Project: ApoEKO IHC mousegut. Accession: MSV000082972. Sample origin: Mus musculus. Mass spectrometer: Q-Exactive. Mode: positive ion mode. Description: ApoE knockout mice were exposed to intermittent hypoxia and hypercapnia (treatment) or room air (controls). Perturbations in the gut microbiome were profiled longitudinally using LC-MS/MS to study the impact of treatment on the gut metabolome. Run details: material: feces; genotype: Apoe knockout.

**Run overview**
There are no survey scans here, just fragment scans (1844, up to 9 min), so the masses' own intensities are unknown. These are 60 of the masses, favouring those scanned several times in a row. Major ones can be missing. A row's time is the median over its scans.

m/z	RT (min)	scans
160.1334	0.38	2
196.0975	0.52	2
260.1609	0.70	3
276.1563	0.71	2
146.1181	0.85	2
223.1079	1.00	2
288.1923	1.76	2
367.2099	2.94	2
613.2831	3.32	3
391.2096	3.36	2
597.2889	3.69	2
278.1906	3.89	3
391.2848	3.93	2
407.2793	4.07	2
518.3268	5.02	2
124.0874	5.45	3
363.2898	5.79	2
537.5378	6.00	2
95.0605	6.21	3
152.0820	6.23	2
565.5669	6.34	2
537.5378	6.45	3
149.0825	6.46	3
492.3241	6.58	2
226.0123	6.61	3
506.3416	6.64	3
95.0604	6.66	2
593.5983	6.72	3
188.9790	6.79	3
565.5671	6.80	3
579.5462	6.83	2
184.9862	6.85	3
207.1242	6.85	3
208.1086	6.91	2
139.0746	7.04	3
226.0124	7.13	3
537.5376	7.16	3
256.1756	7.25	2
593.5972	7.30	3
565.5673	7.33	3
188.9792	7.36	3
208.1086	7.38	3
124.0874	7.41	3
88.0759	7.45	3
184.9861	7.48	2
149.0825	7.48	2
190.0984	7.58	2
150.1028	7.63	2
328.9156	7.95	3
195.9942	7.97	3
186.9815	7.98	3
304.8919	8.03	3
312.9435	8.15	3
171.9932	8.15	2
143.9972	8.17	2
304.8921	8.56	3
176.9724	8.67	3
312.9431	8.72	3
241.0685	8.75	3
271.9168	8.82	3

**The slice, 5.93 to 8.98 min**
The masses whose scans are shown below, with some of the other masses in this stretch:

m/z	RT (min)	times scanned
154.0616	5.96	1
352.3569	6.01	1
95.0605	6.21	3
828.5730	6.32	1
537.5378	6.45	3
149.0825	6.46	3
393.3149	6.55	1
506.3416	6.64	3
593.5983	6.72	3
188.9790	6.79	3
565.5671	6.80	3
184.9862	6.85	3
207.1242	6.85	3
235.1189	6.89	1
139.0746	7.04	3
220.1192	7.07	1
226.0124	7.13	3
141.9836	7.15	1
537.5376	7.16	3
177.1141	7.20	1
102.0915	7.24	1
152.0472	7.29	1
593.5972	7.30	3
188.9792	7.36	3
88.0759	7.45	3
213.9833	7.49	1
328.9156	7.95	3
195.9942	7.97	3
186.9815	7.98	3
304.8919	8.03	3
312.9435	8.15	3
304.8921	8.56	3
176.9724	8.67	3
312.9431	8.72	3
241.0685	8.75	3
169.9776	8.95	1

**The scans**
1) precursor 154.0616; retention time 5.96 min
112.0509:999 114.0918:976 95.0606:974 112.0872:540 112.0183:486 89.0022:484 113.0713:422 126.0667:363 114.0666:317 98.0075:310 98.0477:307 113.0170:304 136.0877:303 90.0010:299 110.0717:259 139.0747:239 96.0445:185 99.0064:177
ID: Likely formula C6H7N3O2 ([M+H]+, ion C6H8N3O2+).

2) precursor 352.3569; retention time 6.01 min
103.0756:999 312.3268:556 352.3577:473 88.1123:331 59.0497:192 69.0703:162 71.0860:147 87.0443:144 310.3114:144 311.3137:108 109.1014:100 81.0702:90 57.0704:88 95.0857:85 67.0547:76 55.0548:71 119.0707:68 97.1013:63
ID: The ion is C23H46NO+.
Annotated peaks:
- 352.3577: C23H46NO+ (precursor)
- 312.3268: C20H42NO+ loss of C3H4
- 310.3114: C20H40NO+ loss of C3H6
- 109.1014: C8H13+
- 97.1013: C7H13+
- 95.0857: C7H11+
- 88.1123: C5H14N+
- 81.0702: C6H9+
- 71.0860: C5H11+
- 69.0703: C5H9+
- 67.0547: C5H7+
- 59.0497: C3H7O+
- 57.0704: C4H9+
- 55.0548: C4H7+

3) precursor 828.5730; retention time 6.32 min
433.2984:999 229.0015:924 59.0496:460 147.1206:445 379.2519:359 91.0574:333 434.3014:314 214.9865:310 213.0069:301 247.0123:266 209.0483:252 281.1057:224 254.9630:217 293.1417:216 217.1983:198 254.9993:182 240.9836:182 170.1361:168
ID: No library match. No formula scored well. Low-mass fragments fit 59.0496 C3H7O+.

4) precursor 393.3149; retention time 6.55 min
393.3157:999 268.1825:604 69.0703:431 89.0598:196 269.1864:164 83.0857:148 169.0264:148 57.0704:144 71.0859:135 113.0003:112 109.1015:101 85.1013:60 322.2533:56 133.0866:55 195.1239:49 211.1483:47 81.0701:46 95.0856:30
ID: Tentatively Ergosta-4,6,8(14),22-tetraen-3-one, CC(C)C(C)C=CC(C)C1CCC2=C3C=CC4=CC(=O)CCC4(C)C3CCC21C (C28H40O, [M+H]+). A better scan would help confirm this.
Annotated peaks:
- 393.3157: C28H41O+ (precursor)
- 268.1825: C19H24O+•
- 211.1483: C16H19+
- 109.1015: C8H13+
- 95.0856: C7H11+
- 85.1013: C6H13+
- 83.0857: C6H11+
- 81.0701: C6H9+
- 71.0859: C5H11+
- 69.0703: C5H9+
- 57.0704: C4H9+
Ranked candidates for C28H40O [M+H]+:
- Ergosta-4,6,8(14),22-tetraen-3-one, CC(C)C(C)C=CC(C)C1CCC2=C3C=CC4=CC(=O)CCC4(C)C3CCC21C: 60%
- none of these: 40%

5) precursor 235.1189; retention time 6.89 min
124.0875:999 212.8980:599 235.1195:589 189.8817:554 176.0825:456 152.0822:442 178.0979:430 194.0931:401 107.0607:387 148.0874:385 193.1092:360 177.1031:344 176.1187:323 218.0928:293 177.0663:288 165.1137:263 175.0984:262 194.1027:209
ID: Tentative composition C11H15N4O2+.
Annotated peaks:
- 235.1195: C11H15N4O2+ (precursor)
- 218.0928: C11H12N3O2+ loss of NH3
- 194.0931: C9H12N3O2+ loss of C2H3N
- 193.1092: C9H13N4O+ loss of C2H2O
- 178.0979: C9H12N3O+ loss of C2H3NO
- 177.1031: C10H13N2O+ loss of CH2N2O
- 177.0663: C9H9N2O2+ loss of C2H6N2
- 176.1187: C10H14N3+ loss of CHNO2
- 176.0825: C9H10N3O+ loss of C2H5NO
- 175.0984: C9H11N4+ loss of C2H4O2
- 165.1137: C8H13N4+ loss of C3H2O2
- 152.0822: C7H10N3O+ loss of C4H5NO
- 148.0874: C8H10N3+ loss of C3H5NO2
- 124.0875: C6H10N3+
- 107.0607: C6H7N2+

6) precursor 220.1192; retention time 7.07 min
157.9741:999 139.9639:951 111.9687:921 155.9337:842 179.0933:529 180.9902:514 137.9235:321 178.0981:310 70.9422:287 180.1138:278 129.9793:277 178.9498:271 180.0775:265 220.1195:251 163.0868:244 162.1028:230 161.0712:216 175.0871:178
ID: Tentative composition C10H14N5O+. The call may need more than this one scan. Much of the strong signal is not assigned to this ion.

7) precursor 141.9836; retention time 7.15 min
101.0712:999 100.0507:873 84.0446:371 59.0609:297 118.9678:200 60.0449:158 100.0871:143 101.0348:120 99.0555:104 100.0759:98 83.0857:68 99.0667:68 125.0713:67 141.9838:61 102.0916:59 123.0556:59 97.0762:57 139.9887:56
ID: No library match. No formula scored well.

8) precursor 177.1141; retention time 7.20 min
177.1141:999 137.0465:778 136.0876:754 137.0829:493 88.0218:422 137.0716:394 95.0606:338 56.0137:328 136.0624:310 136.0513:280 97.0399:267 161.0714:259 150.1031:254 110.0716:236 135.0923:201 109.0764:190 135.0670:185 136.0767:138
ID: The ion is C9H13N4+. This ion alone may not settle the call.

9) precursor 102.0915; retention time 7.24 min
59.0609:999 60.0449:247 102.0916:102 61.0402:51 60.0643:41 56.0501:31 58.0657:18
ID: The ion is C5H12NO+. Much of the strong signal is not assigned to this ion.

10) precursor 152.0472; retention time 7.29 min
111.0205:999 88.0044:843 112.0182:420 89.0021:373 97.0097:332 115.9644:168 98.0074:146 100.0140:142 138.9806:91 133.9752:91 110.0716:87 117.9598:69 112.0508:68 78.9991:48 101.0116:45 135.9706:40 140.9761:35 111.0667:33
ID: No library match. No formula scored well. Low-mass fragments fit 112.0508 C4H6N3O+.

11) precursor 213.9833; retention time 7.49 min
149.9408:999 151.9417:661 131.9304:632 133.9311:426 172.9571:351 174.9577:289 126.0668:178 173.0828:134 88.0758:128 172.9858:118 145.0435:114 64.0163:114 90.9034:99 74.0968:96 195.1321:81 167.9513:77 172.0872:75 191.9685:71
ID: Reads as inorganic or metal-containing ion.

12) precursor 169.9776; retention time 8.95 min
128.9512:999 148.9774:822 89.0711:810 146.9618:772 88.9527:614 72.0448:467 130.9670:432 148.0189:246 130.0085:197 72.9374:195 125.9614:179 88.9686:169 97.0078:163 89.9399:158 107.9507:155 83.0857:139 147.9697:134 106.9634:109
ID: Reads as inorganic or metal-containing ion.

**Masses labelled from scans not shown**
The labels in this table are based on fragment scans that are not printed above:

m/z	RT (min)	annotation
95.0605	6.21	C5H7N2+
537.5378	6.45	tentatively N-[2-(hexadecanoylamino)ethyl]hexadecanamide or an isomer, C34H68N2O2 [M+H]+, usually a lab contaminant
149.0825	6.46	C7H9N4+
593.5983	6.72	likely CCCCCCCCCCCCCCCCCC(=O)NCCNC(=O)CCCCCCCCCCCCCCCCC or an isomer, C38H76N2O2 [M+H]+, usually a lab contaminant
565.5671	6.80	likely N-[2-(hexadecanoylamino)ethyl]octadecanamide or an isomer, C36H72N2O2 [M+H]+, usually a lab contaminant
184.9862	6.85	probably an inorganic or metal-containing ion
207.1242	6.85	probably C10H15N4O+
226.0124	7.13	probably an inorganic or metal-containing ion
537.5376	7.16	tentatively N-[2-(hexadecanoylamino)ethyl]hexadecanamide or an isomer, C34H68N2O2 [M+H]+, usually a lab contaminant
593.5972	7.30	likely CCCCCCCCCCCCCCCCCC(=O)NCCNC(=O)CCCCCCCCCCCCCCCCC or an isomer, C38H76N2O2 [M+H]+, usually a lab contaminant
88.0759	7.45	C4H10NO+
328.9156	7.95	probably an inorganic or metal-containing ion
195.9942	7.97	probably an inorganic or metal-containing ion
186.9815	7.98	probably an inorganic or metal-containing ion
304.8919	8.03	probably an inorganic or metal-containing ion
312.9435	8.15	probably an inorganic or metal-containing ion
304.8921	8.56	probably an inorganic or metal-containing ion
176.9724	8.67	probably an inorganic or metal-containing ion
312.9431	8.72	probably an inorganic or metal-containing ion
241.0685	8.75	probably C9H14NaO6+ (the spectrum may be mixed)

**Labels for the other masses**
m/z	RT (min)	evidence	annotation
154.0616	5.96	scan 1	probably C6H7N3O2 [M+H]+
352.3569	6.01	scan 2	C23H46NO+
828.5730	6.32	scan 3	no label
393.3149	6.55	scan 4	tentatively Ergosta-4,6,8(14),22-tetraen-3-one, C28H40O [M+H]+
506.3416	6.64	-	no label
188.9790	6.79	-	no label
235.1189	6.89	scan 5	tentatively C11H15N4O2+
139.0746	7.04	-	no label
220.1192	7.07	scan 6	tentatively C10H14N5O+ (the spectrum may be mixed)
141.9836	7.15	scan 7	no label
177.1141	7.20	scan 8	probably C9H13N4+
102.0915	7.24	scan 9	probably C5H12NO+ (the spectrum may be mixed)
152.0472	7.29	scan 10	no label
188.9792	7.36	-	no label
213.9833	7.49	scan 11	probably an inorganic or metal-containing ion
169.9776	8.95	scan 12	probably an inorganic or metal-containing ion